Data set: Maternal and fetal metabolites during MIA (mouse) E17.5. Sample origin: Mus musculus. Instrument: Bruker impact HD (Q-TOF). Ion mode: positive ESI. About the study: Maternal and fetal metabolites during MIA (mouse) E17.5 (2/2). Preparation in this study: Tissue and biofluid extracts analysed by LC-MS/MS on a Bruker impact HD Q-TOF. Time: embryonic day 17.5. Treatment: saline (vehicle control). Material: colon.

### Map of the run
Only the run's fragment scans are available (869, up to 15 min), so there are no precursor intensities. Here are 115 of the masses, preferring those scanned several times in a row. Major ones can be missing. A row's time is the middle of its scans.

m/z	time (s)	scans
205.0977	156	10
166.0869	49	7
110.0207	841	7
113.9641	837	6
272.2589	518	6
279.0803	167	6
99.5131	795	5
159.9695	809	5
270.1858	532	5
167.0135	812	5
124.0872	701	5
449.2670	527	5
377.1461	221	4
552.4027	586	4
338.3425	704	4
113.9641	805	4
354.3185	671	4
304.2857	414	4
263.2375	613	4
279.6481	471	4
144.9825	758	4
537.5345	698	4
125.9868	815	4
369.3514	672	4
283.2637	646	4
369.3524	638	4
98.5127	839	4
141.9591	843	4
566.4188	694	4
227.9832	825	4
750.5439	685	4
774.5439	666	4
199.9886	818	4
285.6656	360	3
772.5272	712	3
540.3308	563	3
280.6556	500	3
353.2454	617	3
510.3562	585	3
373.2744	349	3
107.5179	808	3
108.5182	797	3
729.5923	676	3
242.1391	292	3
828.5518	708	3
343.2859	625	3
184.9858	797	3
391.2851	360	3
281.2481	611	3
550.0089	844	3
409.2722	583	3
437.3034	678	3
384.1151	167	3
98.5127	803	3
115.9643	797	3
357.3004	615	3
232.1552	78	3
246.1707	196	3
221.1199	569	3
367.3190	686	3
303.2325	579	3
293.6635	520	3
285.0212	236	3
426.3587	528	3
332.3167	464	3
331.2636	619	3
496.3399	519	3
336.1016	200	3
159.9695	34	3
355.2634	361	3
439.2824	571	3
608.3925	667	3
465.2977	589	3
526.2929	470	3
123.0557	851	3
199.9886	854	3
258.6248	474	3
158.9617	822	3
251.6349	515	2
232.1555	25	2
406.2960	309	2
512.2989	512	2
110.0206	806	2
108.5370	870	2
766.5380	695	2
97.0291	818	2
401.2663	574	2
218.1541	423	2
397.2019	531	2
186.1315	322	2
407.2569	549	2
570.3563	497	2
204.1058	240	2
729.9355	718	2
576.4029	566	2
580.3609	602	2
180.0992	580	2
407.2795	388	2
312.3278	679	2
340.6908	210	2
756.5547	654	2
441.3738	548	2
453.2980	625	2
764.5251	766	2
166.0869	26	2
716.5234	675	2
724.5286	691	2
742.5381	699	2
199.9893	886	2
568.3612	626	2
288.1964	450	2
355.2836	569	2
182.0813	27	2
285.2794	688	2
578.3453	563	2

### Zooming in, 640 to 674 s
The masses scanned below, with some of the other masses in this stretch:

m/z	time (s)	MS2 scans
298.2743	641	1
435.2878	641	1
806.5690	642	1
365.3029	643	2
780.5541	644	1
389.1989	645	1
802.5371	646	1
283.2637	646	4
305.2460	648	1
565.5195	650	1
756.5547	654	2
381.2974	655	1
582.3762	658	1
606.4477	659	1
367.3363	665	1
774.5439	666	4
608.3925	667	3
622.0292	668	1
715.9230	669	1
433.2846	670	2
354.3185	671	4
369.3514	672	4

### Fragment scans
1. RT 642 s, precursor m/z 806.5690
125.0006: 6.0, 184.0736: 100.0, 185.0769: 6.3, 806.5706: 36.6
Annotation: Level 3: PC 38:6 | C46H80NO8P | [M+H]+.
Peak formulas, by exact mass: 125.0006 = C2H6O4P+; 184.0736 = C5H15NO4P+; 806.5706 = C46H81NO8P+ (precursor)

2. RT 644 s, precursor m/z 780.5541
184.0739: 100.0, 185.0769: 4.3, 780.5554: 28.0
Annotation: [M+H]+ of PC 36:5, C44H78NO8P (rule-based lipid annotation).
Peak formulas, by exact mass: 184.0739 = C5H15NO4P+; 780.5554 = C44H79NO8P+ (precursor)

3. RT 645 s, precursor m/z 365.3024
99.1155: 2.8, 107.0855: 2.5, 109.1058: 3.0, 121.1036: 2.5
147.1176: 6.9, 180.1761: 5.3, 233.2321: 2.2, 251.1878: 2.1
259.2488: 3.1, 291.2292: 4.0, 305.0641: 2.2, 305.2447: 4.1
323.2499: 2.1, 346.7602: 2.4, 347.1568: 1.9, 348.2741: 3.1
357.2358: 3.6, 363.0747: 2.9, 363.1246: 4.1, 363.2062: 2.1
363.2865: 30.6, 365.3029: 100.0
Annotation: Formula candidates: C18H41N2O5+, score 0.54. Under C18H41N2O5+: fragments: 348.2741 C18H38NO5+, 305.2447 C15H33N2O4+, 291.2292 C14H31N2O4+, 180.1761 C12H22N+, 147.1176 C11H15+, 107.0855 C8H11+.

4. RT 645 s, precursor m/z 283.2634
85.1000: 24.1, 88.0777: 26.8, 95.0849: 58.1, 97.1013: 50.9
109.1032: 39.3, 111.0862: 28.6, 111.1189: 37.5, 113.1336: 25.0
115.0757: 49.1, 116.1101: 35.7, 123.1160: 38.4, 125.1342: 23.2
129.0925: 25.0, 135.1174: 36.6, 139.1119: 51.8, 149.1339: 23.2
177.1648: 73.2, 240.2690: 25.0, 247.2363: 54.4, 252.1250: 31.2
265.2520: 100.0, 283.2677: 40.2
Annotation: Ion formula C18H35O2+; adduct and structure open. Much of the strong signal is not assigned to this ion.

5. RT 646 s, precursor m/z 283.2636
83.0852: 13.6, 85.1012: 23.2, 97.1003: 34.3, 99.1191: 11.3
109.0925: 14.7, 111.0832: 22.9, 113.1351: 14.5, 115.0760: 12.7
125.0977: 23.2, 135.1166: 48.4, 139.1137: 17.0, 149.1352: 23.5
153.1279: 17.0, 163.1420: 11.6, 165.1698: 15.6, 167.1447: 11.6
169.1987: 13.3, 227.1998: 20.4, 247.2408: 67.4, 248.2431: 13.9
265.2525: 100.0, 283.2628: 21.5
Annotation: Ion formula C18H35O2+; adduct and structure open.

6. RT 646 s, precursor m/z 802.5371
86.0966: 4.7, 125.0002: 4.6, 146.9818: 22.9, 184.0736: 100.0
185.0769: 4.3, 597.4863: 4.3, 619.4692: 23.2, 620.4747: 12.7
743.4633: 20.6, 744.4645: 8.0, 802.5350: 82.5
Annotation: Comes out with scan 2, and the two masses fit one molecule, C44H78NO8P, as [M+H]+ there and [M+Na]+ here. The ion is then C44H78NNaO8P+.
Peak formulas, by exact mass: 86.0966 = C5H12N+; 146.9818 = C2H5NaO4P+; 743.4633 = C41H69NaO8P+ (C3H9N lost); 802.5350 = C44H78NNaO8P+ (precursor)

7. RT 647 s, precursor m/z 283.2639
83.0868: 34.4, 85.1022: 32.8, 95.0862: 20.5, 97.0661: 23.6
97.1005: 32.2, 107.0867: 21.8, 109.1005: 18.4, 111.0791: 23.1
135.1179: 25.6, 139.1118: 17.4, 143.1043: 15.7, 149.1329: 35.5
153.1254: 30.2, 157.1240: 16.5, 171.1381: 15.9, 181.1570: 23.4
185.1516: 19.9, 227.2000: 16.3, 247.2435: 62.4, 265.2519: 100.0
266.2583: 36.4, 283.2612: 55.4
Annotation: Neutral losses: 2 H2O to 247.2435. Fragments with one fitting formula: 95.0862 C7H11+, 85.1022 C6H13+.

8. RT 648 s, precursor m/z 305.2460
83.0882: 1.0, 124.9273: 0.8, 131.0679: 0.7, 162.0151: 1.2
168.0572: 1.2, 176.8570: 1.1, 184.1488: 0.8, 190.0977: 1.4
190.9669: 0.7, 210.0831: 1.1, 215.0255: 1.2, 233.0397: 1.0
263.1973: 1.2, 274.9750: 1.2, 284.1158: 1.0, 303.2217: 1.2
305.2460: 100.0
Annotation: Ion formula C18H34NaO2+; adduct and structure open. This ion alone may not settle the call.

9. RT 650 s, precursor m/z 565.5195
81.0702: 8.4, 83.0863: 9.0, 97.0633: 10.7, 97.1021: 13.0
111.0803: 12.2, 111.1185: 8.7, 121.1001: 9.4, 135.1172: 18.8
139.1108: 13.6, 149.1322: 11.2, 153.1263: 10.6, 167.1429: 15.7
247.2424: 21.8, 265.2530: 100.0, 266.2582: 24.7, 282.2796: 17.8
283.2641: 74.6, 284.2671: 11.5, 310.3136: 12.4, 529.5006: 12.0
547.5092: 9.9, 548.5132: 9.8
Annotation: Ion formula C36H69O4+; adduct and structure open. Confidence 1.00. Likely class: Fatty Acyls.
Peak formulas, by exact mass: 81.0702 = C6H9+; 83.0863 = C6H11+; 97.1021 = C7H13+; 111.0803 = C7H11O+; 135.1172 = C10H15+; 149.1322 = C11H17+; 167.1429 = C11H19O+; 247.2424 = C18H31+; 265.2530 = C18H33O+; 283.2641 = C18H35O2+; 529.5006 = C36H65O2+ (2 H2O lost); 547.5092 = C36H67O3+ (H2O lost)

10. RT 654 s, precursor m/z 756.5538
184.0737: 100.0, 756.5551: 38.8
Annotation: Ion C42H79NO8P+, likely [M+H]+ of C42H78NO8P; structure open. Confidence 0.98.
Peak formulas, by exact mass: 184.0737 = C5H15NO4P+; 756.5551 = C42H79NO8P+ (precursor)

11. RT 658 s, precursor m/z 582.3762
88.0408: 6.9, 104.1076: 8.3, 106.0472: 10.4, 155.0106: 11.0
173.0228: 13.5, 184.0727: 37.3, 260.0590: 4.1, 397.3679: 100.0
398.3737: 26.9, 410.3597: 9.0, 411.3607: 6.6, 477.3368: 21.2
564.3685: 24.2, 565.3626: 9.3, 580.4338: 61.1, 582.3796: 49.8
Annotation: Neutral losses: H2O to 564.3685. Fragments with one fitting formula: 104.1076 C5H14NO+.

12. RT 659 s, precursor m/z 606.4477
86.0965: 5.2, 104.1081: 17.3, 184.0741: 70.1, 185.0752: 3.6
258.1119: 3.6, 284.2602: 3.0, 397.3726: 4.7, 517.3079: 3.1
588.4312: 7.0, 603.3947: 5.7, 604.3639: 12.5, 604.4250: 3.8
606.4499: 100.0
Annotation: Level 3: LPC 24:1 | C32H64NO7P | [M+H]+.
Peak formulas, by exact mass: 86.0965 = C5H12N+; 104.1081 = C5H14NO+; 184.0741 = C5H15NO4P+; 258.1119 = C8H21NO6P+; 284.2602 = C17H34NO2+; 606.4499 = C32H65NO7P+ (precursor)

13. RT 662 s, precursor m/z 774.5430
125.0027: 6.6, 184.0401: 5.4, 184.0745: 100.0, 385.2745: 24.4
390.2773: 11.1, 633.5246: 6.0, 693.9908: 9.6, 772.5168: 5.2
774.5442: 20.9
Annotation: Tentative composition C45H77NO7P+. A better scan would help confirm this. Confidence 0.83.
Peak formulas, by exact mass: 184.0401 = C11H6NO2+; 184.0745 = C5H15NO4P+; 390.2773 = C20H41NO4P+; 774.5442 = C45H77NO7P+ (precursor)

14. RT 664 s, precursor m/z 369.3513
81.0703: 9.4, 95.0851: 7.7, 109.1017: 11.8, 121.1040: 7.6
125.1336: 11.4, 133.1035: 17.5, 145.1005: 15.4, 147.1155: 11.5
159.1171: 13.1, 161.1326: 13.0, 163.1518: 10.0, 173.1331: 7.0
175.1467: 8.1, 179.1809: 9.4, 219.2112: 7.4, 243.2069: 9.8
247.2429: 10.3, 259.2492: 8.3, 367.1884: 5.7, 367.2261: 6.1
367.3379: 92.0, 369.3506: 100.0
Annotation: Formula candidates: C27H45+, score 0.48. Fragments with one fitting formula: 173.1331 C13H17+, 161.1326 C12H17+, 159.1171 C12H15+, 125.1336 C9H17+, 109.1017 C8H13+, 81.0703 C6H9+.

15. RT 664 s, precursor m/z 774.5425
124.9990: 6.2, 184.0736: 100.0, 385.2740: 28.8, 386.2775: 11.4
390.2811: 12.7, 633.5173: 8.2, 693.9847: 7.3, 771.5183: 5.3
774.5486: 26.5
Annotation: Ion formula C45H77NO7P+; adduct and structure open. A better scan would help confirm this. Confidence 0.92.
Peak formulas, by exact mass: 184.0736 = C5H15NO4P+; 390.2811 = C27H36NO+; 774.5486 = C45H77NO7P+ (precursor)

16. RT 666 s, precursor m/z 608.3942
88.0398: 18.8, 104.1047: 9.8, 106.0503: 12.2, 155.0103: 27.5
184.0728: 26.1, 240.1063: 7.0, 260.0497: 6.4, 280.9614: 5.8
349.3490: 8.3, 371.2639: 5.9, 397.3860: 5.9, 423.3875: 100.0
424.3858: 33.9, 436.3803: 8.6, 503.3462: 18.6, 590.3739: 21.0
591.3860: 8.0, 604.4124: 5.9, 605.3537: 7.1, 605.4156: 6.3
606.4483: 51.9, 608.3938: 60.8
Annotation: Ion formula C30H59NO9P+; adduct and structure open.

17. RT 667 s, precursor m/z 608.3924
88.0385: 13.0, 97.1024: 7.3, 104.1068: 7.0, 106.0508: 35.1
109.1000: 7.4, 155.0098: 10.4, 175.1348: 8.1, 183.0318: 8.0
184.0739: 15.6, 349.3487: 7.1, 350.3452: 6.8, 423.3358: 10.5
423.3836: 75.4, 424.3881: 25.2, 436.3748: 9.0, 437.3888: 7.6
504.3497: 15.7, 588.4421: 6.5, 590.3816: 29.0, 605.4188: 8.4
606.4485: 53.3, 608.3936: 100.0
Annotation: Likely the lipid LPS 24:1 (C30H58NO9P, [M+H]+). Confidence 0.87.
Peak formulas, by exact mass: 97.1024 = C7H13+; 104.1068 = C5H14NO+; 106.0508 = C3H8NO3+; 184.0739 = C5H15NO4P+; 349.3487 = C24H45O+; 423.3358 = C25H45NO4+•; 423.3836 = C27H51O3+; 590.3816 = C30H57NO8P+ (H2O lost); 608.3936 = C30H59NO9P+ (precursor)

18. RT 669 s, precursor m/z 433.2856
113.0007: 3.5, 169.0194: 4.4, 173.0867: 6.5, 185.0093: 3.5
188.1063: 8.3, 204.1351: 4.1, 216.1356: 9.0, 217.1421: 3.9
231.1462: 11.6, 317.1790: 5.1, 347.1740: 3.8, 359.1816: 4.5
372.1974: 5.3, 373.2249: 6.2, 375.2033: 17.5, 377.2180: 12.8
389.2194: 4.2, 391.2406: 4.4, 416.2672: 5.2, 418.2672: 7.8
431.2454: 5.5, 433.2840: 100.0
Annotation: Neutral losses: C3H6 to 391.2406.

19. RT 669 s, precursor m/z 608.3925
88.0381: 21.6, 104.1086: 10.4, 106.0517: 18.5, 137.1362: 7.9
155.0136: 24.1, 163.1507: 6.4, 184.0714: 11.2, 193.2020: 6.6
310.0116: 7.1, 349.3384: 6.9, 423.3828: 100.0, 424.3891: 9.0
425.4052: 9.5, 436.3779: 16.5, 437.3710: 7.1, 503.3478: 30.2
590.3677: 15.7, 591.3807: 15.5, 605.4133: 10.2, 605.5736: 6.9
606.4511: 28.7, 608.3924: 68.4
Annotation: Ion formula C30H59NO9P+; adduct and structure open.

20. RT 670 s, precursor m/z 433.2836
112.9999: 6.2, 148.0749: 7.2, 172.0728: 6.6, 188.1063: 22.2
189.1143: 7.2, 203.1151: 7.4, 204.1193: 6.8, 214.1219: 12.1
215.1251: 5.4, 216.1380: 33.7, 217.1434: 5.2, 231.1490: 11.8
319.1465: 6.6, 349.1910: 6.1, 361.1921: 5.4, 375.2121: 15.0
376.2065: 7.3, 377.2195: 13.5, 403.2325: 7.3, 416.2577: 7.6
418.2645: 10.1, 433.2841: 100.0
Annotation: Tentative composition C28H37N2O2+. A better scan would help confirm this.

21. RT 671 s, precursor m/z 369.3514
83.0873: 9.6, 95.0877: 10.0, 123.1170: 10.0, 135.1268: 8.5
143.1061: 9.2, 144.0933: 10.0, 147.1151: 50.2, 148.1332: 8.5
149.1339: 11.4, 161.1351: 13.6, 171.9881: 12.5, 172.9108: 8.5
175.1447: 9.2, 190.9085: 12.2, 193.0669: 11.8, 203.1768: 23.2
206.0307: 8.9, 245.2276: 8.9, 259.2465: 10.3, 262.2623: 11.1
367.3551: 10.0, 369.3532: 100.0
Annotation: Ion formula C27H45+; adduct and structure open. A better scan would help confirm this.

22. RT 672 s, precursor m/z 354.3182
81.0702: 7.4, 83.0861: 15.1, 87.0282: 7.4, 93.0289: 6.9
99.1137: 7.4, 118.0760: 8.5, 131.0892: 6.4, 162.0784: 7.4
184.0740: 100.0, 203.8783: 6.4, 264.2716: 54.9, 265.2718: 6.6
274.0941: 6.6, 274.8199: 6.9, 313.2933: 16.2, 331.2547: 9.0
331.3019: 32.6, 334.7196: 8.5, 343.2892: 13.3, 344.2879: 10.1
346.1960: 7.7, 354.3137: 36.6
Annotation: Fragments with one fitting formula: 83.0861 C6H11+, 81.0702 C6H9+.

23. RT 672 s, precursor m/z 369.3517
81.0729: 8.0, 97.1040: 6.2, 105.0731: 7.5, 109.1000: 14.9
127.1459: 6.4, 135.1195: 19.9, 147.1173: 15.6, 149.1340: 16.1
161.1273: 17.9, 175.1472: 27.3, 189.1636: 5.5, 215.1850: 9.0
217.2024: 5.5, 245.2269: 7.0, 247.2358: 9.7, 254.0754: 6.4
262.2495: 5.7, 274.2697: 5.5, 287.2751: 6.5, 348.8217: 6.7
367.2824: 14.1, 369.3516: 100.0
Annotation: Ion formula C27H45+; adduct and structure open.

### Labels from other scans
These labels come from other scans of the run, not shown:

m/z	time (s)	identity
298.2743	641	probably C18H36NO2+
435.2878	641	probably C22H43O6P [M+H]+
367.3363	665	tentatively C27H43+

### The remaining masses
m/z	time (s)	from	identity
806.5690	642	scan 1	PC 38:6, C46H80NO8P [M+H]+
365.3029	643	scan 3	unlabelled
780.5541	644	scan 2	PC 36:5, C44H78NO8P [M+H]+
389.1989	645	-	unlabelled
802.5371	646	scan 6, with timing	probably [M+Na]+ of the molecule that gives 780.5541 (PC 36:5)
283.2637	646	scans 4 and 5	probably C18H35O2+ (the spectrum may be mixed)
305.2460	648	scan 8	probably C18H34NaO2+
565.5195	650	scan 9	C36H69O4+
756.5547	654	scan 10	probably C42H78NO8P [M+H]+
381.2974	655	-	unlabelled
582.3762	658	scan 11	unlabelled
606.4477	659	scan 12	LPC 24:1, C32H64NO7P [M+H]+
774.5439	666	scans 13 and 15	tentatively C45H77NO7P+
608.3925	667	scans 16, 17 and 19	likely LPS 24:1, C30H58NO9P [M+H]+
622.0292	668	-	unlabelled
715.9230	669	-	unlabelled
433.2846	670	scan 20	tentatively C28H37N2O2+
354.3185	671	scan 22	unlabelled
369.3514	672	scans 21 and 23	probably C27H45+

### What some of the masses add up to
- At 644 s, 2 masses probably come from one molecule, PC 36:5 (C44H78NO8P): 780.5541 [M+H]+ and 802.5371 [M+Na]+.